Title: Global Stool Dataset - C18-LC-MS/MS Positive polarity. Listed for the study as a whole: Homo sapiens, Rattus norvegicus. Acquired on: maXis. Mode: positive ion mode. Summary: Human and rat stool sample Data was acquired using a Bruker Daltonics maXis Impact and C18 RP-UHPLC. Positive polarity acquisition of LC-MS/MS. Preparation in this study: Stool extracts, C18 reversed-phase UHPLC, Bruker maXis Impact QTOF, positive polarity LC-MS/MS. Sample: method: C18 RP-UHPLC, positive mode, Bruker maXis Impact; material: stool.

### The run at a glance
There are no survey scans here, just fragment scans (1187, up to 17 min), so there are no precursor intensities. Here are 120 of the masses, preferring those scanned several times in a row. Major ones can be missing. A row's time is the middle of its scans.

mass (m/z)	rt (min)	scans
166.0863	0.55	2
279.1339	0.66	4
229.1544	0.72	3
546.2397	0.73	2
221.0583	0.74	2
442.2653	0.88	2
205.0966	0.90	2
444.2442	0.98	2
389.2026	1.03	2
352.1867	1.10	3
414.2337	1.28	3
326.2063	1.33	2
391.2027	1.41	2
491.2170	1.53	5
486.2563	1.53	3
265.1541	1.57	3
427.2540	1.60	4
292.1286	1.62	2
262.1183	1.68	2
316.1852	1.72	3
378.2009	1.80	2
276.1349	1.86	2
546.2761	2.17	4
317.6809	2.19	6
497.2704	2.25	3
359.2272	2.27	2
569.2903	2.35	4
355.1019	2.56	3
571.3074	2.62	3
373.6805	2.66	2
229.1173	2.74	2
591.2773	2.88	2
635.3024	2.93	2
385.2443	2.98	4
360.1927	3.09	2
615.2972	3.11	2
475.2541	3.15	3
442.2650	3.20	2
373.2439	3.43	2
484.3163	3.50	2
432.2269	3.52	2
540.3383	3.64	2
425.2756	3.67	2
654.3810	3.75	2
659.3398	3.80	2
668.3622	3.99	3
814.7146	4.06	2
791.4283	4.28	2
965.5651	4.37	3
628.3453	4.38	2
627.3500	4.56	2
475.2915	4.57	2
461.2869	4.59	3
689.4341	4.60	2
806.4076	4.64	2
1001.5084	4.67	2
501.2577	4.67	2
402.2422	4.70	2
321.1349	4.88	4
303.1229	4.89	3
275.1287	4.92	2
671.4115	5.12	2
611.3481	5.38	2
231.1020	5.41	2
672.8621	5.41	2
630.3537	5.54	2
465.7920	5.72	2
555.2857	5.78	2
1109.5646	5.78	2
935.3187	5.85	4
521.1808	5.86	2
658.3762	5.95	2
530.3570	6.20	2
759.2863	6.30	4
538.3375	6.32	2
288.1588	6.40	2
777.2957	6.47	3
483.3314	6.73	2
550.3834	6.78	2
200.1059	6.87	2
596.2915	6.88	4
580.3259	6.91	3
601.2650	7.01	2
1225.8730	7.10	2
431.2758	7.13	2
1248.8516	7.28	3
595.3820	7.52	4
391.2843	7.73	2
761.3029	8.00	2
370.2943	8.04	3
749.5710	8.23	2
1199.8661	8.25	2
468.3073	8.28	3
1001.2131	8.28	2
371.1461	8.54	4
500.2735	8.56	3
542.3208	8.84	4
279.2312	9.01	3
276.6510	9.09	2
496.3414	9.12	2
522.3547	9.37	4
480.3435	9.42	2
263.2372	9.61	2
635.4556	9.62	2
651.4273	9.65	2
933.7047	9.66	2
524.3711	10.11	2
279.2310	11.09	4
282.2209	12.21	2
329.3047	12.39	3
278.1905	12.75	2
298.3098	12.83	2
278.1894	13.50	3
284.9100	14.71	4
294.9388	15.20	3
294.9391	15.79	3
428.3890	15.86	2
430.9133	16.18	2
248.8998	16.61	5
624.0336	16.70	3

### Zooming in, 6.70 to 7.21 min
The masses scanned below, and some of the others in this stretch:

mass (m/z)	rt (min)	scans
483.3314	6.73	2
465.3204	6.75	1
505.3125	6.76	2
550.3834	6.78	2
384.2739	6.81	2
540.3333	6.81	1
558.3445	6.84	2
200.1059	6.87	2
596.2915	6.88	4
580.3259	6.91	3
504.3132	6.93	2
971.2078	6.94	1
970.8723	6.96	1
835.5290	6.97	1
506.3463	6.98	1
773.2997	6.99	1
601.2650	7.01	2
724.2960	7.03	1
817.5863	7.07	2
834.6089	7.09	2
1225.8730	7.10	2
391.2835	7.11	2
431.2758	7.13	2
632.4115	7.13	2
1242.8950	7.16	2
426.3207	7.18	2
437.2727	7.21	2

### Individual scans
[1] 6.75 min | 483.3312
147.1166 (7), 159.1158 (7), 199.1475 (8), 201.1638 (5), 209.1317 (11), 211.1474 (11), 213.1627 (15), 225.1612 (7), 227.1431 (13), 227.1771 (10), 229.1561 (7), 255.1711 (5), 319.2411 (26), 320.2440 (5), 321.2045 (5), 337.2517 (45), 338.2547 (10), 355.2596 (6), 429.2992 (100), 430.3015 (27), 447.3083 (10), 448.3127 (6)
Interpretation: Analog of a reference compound (CC(CCC(=O)OCCCO)C1CCC2C3C(O)CC4CC(O)CCC4(C)C3CC(O)C12C); mass difference +15.9949, +O. Likely C27H46O7, observed as [M+H]+. The link is tentative.
Peak formulas, by exact mass: 147.1166 = C11H15+; 159.1158 = C12H15+; 199.1475 = C15H19+; 201.1638 = C15H21+; 209.1317 = C16H17+; 211.1474 = C16H19+; 213.1627 = C16H21+; 227.1431 = C16H19O+; 319.2411 = C24H31+; 337.2517 = C24H33O+; 429.2992 = C27H41O4+ (3 H2O lost); 447.3083 = C27H43O5+ (2 H2O lost)

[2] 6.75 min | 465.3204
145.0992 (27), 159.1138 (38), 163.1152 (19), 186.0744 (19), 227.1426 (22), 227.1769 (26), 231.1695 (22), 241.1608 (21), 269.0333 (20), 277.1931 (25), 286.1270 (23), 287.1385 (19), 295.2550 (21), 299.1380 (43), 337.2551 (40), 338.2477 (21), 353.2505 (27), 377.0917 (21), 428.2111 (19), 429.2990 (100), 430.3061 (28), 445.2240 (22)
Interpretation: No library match. No confident formula. Neutral losses: 2 H2O to 429.2990.

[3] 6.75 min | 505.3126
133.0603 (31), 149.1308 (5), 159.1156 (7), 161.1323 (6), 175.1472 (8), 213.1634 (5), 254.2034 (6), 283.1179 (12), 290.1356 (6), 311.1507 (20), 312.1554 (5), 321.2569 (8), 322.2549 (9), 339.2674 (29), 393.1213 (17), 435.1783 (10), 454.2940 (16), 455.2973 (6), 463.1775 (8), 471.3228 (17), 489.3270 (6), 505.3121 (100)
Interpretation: Appears at about the same time as scan 1, and the two masses fit one molecule, C27H46O7, as [M+H]+ there and [M+Na]+ here. That would make the ion C27H46NaO7+.
Peak formulas, by exact mass: 159.1156 = C12H15+; 161.1323 = C12H17+; 175.1472 = C13H19+; 213.1634 = C16H21+; 254.2034 = C19H26+•; 283.1179 = C14H19O6+; 321.2569 = C24H33+; 339.2674 = C24H35O+; 454.2940 = C25H42O7+•; 505.3121 = precursor

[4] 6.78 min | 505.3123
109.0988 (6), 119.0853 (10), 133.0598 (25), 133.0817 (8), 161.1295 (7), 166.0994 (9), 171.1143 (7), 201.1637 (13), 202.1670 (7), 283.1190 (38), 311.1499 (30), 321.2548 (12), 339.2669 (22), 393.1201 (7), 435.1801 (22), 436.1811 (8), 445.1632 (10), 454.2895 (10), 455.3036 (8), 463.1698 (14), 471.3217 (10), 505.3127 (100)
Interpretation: Appears at about the same time as scan 1, and the two masses fit one molecule, C27H46O7, as [M+H]+ there and [M+Na]+ here. So this ion is probably C27H46NaO7+.

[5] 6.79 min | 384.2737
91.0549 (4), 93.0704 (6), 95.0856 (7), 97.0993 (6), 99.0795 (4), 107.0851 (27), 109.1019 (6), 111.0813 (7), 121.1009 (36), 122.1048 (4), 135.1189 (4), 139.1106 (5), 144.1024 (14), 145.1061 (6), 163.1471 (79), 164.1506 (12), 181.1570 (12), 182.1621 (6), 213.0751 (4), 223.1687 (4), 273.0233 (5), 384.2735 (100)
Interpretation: Likely formula C21H37NO5 ([M+H]+, ion C21H38NO5+). (p = 0.71).
Peak formulas, by exact mass: 91.0549 = C7H7+; 93.0704 = C7H9+; 95.0856 = C7H11+; 99.0795 = C6H11O+; 107.0851 = C8H11+; 109.1019 = C8H13+; 111.0813 = C7H11O+; 121.1009 = C9H13+; 139.1106 = C9H15O+; 144.1024 = C7H14NO2+; 163.1471 = C12H19+; 181.1570 = C12H21O+; 213.0751 = C10H13O5+; 223.1687 = C14H23O2+; 384.2735 = precursor

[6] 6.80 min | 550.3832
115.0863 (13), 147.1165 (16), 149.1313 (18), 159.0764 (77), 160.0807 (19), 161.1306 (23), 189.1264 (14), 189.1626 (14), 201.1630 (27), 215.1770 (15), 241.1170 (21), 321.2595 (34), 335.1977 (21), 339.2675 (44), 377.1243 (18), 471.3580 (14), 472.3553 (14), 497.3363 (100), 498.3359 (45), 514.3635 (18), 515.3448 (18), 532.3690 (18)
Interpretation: [M+H]+ of C30H51N3O6: Citrulline-DCA, CC(CCC(=O)NC(CCCNC(N)=O)C(=O)O)C1CCC2C3CCC4CC(O)CCC4(C)C3CC(O)C12C, or an isomer much like it. (p = 0.91). Likely class: Steroids and steroid derivatives.
Peak formulas, by exact mass: 115.0863 = C5H11N2O+; 147.1165 = C11H15+; 149.1313 = C11H17+; 159.0764 = C6H11N2O3+; 189.1264 = C13H17O+; 189.1626 = C14H21+; 201.1630 = C15H21+; 241.1170 = C11H17N2O4+; 335.1977 = C18H27N2O4+; 339.2675 = C24H35O+; 471.3580 = C29H47N2O3+ (CH5NO3 lost); 472.3553 = C28H46N3O3+ (C2H6O3 lost); 497.3363 = C30H45N2O4+ (2 H2O + NH3 lost); 514.3635 = C30H48N3O4+ (2 H2O lost); 515.3448 = C30H47N2O5+ (H2O + NH3 lost)
Chance of each structure for C30H51N3O6 [M+H]+: Citrulline-DCA, CC(CCC(=O)NC(CCCNC(N)=O)C(=O)O)C1CCC2C3CCC4CC(O)CCC4(C)C3CC(O)C12C: 0.21; Citrulline-UDCA, CC(CCC(=O)NC(CCCNC(N)=O)C(=O)O)C1CCC2C3C(O)CC4CC(O)CCC4(C)C3CCC12C: 0.04; something else: 0.75

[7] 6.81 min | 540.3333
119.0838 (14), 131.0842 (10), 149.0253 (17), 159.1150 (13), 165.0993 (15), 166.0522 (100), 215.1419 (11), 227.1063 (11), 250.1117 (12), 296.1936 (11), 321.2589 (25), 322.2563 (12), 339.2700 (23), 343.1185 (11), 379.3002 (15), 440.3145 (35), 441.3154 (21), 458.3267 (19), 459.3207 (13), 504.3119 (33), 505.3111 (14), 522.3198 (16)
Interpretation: Likely formula C29H49NO6S ([M+H]+, ion C29H50NO6S+). (p = 0.82). Likely class: Steroids and steroid derivatives.
Peak formulas, by exact mass: 131.0842 = C10H11+; 166.0522 = C5H12NO3S+; 215.1419 = C15H19O+; 227.1063 = C15H15O2+; 250.1117 = C10H20NO4S+; 321.2589 = C21H37S+; 339.2700 = C21H39OS+; 343.1185 = C16H23O6S+; 440.3145 = C28H42NO3+; 504.3119 = C29H46NO4S+ (2 H2O lost)
Chance of each structure for C29H49NO6S [M+H]+: CC(CCC(=O)NC(CCS(C)=O)C(=O)O)C1CCC2C3C(O)CC4CC(O)CCC4(C)C3CCC12C (in silico): 0.08; CC(CCC(=O)NC(CCS(C)=O)C(=O)O)C1CCC2C3CC(O)C4CC(O)CCC4(C)C3CCC12C (in silico): 0.05; something else: 0.87

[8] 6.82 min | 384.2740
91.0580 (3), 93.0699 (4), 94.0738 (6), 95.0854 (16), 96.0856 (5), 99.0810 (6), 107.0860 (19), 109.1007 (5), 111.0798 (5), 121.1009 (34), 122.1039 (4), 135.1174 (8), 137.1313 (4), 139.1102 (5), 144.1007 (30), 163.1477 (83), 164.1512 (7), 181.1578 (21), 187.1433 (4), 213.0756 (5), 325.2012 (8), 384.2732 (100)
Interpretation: Likely formula C21H37NO5 ([M+H]+, ion C21H38NO5+). (p = 0.72).
Peak formulas, by exact mass: 93.0699 = C7H9+; 95.0854 = C7H11+; 99.0810 = C6H11O+; 107.0860 = C8H11+; 109.1007 = C8H13+; 111.0798 = C7H11O+; 121.1009 = C9H13+; 135.1174 = C10H15+; 137.1313 = C10H17+; 144.1007 = C7H14NO2+; 163.1477 = C12H19+; 181.1578 = C12H21O+; 213.0756 = C10H13O5+; 325.2012 = C18H29O5+ (C3H9N lost); 384.2732 = precursor

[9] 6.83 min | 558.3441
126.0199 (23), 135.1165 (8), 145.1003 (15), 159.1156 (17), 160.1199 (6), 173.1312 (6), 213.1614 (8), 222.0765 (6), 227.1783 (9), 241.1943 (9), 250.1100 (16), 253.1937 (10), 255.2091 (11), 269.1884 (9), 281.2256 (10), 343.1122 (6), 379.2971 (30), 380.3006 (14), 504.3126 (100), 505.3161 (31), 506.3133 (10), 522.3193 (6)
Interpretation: [M+H]+ of C29H51NO7S; a weak lead is CC(CCCC(C)C1CCC2C3C(O)CC4CC(O)CCC4(C)C3CC(O)C12C)C(=O)NCCS(=O)(=O)O or something close to it. (p = 0.52). Likely class: Steroids and steroid derivatives.
Peak formulas, by exact mass: 135.1165 = C10H15+; 145.1003 = C11H13+; 159.1156 = C12H15+; 173.1312 = C13H17+; 222.0765 = C11H12NO4+; 227.1783 = C17H23+; 241.1943 = C18H25+; 250.1100 = C10H20NO4S+; 253.1937 = C19H25+; 255.2091 = C19H27+; 269.1884 = C19H25O+; 281.2256 = C21H29+; 379.2971 = C27H39O+; 504.3126 = C29H46NO4S+ (3 H2O lost); 506.3133 = C25H48NO7S+ (C4H4 lost)
Chance of each structure for C29H51NO7S [M+H]+: CC(CCCC(C)C1CCC2C3C(O)CC4CC(O)CCC4(C)C3CC(O)C12C)C(=O)NCCS(=O)(=O)O: 0.44; something else: 0.56

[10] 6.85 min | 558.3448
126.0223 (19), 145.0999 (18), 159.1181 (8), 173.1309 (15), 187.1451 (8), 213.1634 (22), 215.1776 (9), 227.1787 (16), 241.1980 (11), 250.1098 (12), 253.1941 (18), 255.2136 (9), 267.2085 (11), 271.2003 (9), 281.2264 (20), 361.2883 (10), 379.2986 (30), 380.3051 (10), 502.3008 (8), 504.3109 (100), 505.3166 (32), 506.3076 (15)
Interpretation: [M+H]+ of C29H51NO7S; a weak lead is CC(CCCC(C)C1CCC2C3C(O)CC4CC(O)CCC4(C)C3CC(O)C12C)C(=O)NCCS(=O)(=O)O or something close to it. (p = 0.51).
Peak formulas, by exact mass: 126.0223 = C2H8NO3S+; 145.0999 = C11H13+; 173.1309 = C13H17+; 213.1634 = C16H21+; 215.1776 = C16H23+; 227.1787 = C17H23+; 241.1980 = C15H29S+; 250.1098 = C10H20NO4S+; 253.1941 = C19H25+; 255.2136 = C16H31S+; 267.2085 = C20H27+; 281.2264 = C21H29+; 361.2883 = C27H37+; 379.2986 = C27H39O+; 380.3051 = C27H40O+•; 504.3109 = C29H46NO4S+ (3 H2O lost); 506.3076 = C29H46O5S+•
Chance of each structure for C29H51NO7S [M+H]+: CC(CCCC(C)C1CCC2C3C(O)CC4CC(O)CCC4(C)C3CC(O)C12C)C(=O)NCCS(=O)(=O)O: 0.27; CC(CCCC(C)C1C(O)CC2C3C(O)CC4CC(O)CCC4(C)C3CCC21C)C(=O)NCCS(=O)(=O)O (in silico): 0.06; CC(CCCC(C)C1CCC2C3C(O)CC4CC(O)CC(O)C4(C)C3CCC12C)C(=O)NCCS(=O)(=O)O: 0.05; something else: 0.62

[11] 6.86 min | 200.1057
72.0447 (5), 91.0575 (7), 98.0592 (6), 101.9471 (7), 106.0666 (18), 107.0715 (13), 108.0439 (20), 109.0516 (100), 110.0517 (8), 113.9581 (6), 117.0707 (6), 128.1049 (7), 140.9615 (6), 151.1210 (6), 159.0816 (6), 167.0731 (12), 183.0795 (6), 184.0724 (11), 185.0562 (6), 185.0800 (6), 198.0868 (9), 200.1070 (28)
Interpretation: Likely formula C13H13NO ([M+H]+, ion C13H14NO+). (p = 0.79). Likely class: Benzene and substituted derivatives.
Peak formulas, by exact mass: 72.0447 = C3H6NO+; 98.0592 = C5H8NO+; 108.0439 = C6H6NO+ (C7H8 lost); 109.0516 = C6H7NO+•; 117.0707 = C9H9+ (C4H5NO lost); 167.0731 = C12H9N+•; 183.0795 = C13H11O+ (NH3 lost); 200.1070 = precursor
Chance of each structure for C13H13NO [M+H]+: p-(p-Toluidino)phenol, Cc1ccc(Nc2ccc(O)cc2)cc1: 0.16; 3-(4-methylanilino)phenol, Cc1ccc(Nc2cccc(O)c2)cc1: 0.04; something else: 0.80

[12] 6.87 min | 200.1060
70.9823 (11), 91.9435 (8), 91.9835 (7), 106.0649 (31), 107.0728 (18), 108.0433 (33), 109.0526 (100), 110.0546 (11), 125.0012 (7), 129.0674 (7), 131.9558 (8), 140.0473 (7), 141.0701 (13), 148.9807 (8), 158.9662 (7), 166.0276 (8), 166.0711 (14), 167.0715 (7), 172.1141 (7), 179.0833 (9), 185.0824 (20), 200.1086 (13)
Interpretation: Likely formula C13H13NO ([M+H]+, ion C13H14NO+). (p = 0.81). Likely class: Benzene and substituted derivatives.
Peak formulas, by exact mass: 106.0649 = C7H8N+ (C6H6O lost); 107.0728 = C7H9N+•; 108.0433 = C6H6NO+ (C7H8 lost); 109.0526 = C6H7NO+•; 141.0701 = C11H9+ (C2H5NO lost); 185.0824 = C12H11NO+•; 200.1086 = precursor
Chance of each structure for C13H13NO [M+H]+: p-(p-Toluidino)phenol, Cc1ccc(Nc2ccc(O)cc2)cc1: 0.16; 3-(4-methylanilino)phenol, Cc1ccc(Nc2cccc(O)c2)cc1: 0.05; 4-(3-methylanilino)phenol, Cc1cccc(Nc2ccc(O)cc2)c1: 0.04; something else: 0.75

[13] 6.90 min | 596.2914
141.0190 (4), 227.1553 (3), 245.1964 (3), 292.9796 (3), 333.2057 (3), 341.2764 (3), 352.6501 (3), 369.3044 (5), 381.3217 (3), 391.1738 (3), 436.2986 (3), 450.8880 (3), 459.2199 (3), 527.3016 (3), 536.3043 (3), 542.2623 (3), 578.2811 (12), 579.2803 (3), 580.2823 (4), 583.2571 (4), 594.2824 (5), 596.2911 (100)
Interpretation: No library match. No confident formula. Neutral losses: H2O to 578.2811. By mass alone: 141.0190 C6H5O4+.

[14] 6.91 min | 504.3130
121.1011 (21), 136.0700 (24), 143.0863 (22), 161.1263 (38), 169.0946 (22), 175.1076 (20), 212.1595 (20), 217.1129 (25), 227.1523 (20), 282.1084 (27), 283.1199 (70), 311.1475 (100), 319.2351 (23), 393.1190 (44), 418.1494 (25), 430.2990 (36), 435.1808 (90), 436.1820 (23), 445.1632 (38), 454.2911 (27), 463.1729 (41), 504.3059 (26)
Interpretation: Ion formula C29H46NO4S+; adduct and structure open. Possibly formed in the source. Much of the strong signal is not assigned to this ion.

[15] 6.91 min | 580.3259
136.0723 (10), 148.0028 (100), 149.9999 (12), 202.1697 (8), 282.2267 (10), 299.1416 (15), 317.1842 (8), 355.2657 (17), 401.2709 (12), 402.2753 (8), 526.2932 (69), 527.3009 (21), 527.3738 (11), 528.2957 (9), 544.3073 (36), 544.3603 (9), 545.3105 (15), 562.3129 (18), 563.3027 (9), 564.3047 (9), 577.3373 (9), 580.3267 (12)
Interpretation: Comes out with scan 9, and the two masses fit one molecule, C29H51NO7S, as [M+H]+ there and [M+Na]+ here. The ion is then C29H51NNaO7S+.
Peak formulas, by exact mass: 136.0723 = C6H11NNaO+; 562.3129 = C29H49NNaO6S+ (H2O lost); 563.3027 = C29H48NaO7S+ (NH3 lost); 580.3267 = precursor
Chance of each structure for C29H51NO7S [M+Na]+: CC(CCCC(C)C1CCC2C3C(O)CC4CC(O)CCC4(C)C3CC(O)C12C)C(=O)NCCS(=O)(=O)O: 0.07; CC(CCCC(C)C1CCC2C3C(O)CC4CC(O)CC(O)C4(C)C3CCC12C)C(=O)NCCS(=O)(=O)O: 0.06; COC1CC2CCC(C(O)CC3CC(O)CCC32C)C2CCC(C(C)CCC(=O)NCCS(=O)(=O)O)C12C: 0.04; something else: 0.83

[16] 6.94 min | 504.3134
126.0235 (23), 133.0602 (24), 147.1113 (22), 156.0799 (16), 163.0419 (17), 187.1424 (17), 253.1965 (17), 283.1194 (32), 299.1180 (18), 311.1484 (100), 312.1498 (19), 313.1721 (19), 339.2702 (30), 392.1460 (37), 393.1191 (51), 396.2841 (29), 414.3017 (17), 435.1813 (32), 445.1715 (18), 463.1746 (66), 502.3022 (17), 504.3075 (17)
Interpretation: Best ion formula, uncertain: C29H46NO4S+. Possibly formed in the source. Much of the strong signal is not assigned to this ion.

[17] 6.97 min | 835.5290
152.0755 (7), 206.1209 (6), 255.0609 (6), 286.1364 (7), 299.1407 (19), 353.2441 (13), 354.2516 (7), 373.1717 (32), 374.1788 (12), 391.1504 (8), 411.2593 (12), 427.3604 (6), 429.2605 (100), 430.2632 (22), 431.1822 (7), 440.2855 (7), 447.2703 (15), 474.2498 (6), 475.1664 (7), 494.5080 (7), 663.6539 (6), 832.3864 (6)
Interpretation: Best ion formula, uncertain: C48H76NaO10+. (p = 0.56).
Peak formulas, by exact mass: 255.0609 = C13H12NaO4+; 353.2441 = C22H34NaO2+; 411.2593 = C19H39O9+

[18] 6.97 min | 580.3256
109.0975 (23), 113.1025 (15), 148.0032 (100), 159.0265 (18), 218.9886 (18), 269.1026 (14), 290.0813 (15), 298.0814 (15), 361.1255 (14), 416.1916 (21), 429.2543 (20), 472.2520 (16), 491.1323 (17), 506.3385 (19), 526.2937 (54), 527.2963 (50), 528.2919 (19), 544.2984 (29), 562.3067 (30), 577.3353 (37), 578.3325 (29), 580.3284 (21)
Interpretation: Comes out with scan 9, and the two masses fit one molecule, C29H51NO7S, as [M+H]+ there and [M+Na]+ here. So this ion is probably C29H51NNaO7S+.
Peak formulas, by exact mass: 269.1026 = C13H17O6+; 429.2543 = C22H39NO5S+•; 528.2919 = C25H47NNaO7S+ (C4H4 lost); 580.3284 = precursor
Chance of each structure for C29H51NO7S [M+Na]+: CC(CCCC(C)C1CCC2C3C(O)CC4CC(O)CCC4(C)C3CC(O)C12C)C(=O)NCCS(=O)(=O)O: 0.05; CC(CCCC(C)C1CCC2C3C(O)CC4CC(O)CC(O)C4(C)C3CCC12C)C(=O)NCCS(=O)(=O)O: 0.05; COC1CC2CCC(C(O)CC3CC(O)CCC32C)C2CCC(C(C)CCC(=O)NCCS(=O)(=O)O)C12C: 0.03; something else: 0.87

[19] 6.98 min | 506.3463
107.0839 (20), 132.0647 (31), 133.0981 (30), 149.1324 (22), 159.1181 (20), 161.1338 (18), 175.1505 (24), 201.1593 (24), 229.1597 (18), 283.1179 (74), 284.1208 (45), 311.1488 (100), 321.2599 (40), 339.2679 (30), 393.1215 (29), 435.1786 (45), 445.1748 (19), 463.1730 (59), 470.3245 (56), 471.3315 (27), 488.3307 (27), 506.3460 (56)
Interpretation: Best ion formula, uncertain: C29H48NO6+.

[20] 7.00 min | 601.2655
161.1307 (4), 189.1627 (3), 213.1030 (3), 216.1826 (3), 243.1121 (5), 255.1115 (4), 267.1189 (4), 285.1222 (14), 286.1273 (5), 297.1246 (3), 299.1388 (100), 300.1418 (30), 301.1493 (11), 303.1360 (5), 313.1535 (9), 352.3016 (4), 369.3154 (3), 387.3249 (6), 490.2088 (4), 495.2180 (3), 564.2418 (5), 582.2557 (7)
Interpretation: Likely formula C33H36N4O7 ([M+H]+, ion C33H37N4O7+). (p = 0.89).
Peak formulas, by exact mass: 243.1121 = C14H15N2O2+; 267.1189 = C9H19N2O7+; 285.1222 = C16H17N2O3+; 299.1388 = C17H19N2O3+; 301.1493 = C12H21N4O5+; 313.1535 = C18H21N2O3+

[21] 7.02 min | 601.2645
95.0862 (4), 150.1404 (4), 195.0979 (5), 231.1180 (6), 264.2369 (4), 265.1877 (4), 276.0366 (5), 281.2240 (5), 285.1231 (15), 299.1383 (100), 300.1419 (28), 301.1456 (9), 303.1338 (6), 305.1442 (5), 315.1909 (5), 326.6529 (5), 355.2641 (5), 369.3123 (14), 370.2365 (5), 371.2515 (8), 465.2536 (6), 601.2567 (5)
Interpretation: Best ion formula, uncertain: C33H37N4O7+. (p = 0.54). Likely class: Tetrapyrroles and derivatives.
Peak formulas, by exact mass: 95.0862 = C7H11+; 195.0979 = C6H15N2O5+; 281.2240 = C21H29+; 285.1231 = C16H17N2O3+; 299.1383 = C17H19N2O3+; 303.1338 = C16H19N2O4+; 305.1442 = C11H21N4O6+; 315.1909 = C15H27N2O5+; 370.2365 = C23H32NO3+; 465.2536 = C31H33N2O2+

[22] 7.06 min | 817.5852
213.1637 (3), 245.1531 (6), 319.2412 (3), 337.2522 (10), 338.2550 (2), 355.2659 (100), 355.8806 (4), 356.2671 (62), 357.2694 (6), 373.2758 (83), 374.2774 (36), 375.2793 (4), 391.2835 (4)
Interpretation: Ion formula C48H81O10+; adduct and structure open. A better scan would help confirm this.

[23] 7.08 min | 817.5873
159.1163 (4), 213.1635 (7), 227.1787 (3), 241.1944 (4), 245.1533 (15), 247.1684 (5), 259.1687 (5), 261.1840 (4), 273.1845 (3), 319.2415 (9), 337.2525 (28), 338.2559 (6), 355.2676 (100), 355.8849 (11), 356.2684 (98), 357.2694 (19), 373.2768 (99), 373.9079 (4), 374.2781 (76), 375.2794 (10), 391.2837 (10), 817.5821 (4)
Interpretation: Ion formula C48H81O10+; adduct and structure open.

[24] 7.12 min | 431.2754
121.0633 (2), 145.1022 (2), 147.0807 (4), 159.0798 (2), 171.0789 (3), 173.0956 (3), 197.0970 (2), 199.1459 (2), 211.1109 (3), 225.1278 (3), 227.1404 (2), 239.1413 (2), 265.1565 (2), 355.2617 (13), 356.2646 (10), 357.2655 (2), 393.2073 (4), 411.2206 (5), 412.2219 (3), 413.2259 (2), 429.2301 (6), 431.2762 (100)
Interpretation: Best ion formula, uncertain: C24H40NaO5+. (p = 0.82).
Peak formulas, by exact mass: 147.0807 = C10H11O+; 159.0798 = C11H11O+; 171.0789 = C12H11O+; 173.0956 = C12H13O+; 197.0970 = C14H13O+; 211.1109 = C15H15O+; 225.1278 = C16H17O+; 227.1404 = C14H20NaO+; 239.1413 = C15H20NaO+; 431.2762 = precursor

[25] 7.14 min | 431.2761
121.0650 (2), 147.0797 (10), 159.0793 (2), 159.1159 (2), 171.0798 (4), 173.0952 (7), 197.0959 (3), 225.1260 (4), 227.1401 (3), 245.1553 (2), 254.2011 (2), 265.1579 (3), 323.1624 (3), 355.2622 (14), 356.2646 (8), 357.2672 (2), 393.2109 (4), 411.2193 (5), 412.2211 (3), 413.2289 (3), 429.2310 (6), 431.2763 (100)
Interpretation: Ion formula C24H40NaO5+; adduct and structure open. A better scan would help confirm this. (p = 0.96).
Peak formulas, by exact mass: 121.0650 = C8H9O+; 147.0797 = C10H11O+; 159.0793 = C11H11O+; 159.1159 = C12H15+; 171.0798 = C12H11O+; 173.0952 = C12H13O+; 197.0959 = C14H13O+; 227.1401 = C14H20NaO+; 431.2763 = precursor

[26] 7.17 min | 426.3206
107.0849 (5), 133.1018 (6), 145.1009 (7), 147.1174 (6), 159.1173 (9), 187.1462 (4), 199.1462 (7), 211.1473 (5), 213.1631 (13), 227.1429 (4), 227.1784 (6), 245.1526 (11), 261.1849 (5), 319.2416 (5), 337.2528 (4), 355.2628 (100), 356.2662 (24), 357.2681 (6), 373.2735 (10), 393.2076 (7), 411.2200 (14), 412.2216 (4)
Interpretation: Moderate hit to cholic acid, CC(CCC(=O)O)C1CCC2C3C(O)CC4CC(O)CCC4(C)C3CC(O)C12C; C24H40O5 as [M+NH4]+. The formula is firmer than the structure. Class: Lipids and lipid-like molecules / Steroids and steroid derivatives.
Peak formulas, by exact mass: 107.0849 = C8H11+; 133.1018 = C10H13+; 145.1009 = C11H13+; 147.1174 = C11H15+; 159.1173 = C12H15+; 211.1473 = C16H19+; 213.1631 = C16H21+; 227.1429 = C16H19O+; 227.1784 = C17H23+; 337.2528 = C24H33O+; 355.2628 = C24H35O2+

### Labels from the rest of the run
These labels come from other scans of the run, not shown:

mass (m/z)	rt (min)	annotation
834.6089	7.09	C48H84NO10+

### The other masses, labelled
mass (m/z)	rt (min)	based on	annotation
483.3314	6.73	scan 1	probably C27H46O7 [M+H]+
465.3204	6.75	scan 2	unlabelled
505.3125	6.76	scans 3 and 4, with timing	probably [M+Na]+ of the molecule that gives 483.3314 (C27H46O7)
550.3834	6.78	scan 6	Citrulline-DCA or an isomer, C30H51N3O6 [M+H]+
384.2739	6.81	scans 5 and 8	probably C21H37NO5 [M+H]+
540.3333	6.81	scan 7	probably C29H49NO6S [M+H]+
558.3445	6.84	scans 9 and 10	tentatively CC(CCCC(C)C1CCC2C3C(O)CC4CC(O)CCC4(C)C3CC(O)C12C)C(=O)NCCS(=O)(=O)O or an isomer, C29H51NO7S [M+H]+
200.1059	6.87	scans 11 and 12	probably C13H13NO [M+H]+
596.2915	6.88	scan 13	unlabelled
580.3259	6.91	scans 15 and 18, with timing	probably [M+Na]+ of the molecule that gives 558.3445 (C29H51NO7S)
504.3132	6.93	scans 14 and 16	probably C29H46NO4S+ (the spectrum may be mixed)
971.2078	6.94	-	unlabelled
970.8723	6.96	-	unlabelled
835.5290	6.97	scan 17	tentatively C48H76NaO10+
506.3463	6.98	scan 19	tentatively C29H48NO6+
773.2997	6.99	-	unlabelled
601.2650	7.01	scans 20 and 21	probably C33H36N4O7 [M+H]+
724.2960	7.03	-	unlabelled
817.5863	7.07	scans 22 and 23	probably C48H81O10+
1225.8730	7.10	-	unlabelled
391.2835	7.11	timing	probably [M+H-H2O]+ of the molecule that gives 426.3207 (tentatively cholic acid or an isomer)
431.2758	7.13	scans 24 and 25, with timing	probably [M+Na]+ of the molecule that gives 426.3207 (tentatively cholic acid or an isomer)
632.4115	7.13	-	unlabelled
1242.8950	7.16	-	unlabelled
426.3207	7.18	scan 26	tentatively cholic acid or an isomer, C24H40O5 [M+NH4]+
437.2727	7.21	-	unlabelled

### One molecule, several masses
- At 6.73 min, 2 masses probably come from one molecule, C27H46O7: 483.3314 [M+H]+ and 505.3125 [M+Na]+.
- At 6.84 min, 2 masses probably come from one molecule, tentatively CC(CCCC(C)C1CCC2C3C(O)CC4CC(O)CCC4(C)C3CC(O)C12C)C(=O)NCCS(=O)(=O)O or an isomer (C29H51NO7S): 558.3445 [M+H]+ and 580.3259 [M+Na]+.
- At 7.18 min, 3 masses probably come from one molecule, tentatively cholic acid or an isomer (C24H40O5): 426.3207 [M+NH4]+, 431.2758 [M+Na]+ and 391.2835 [M+H-H2O]+.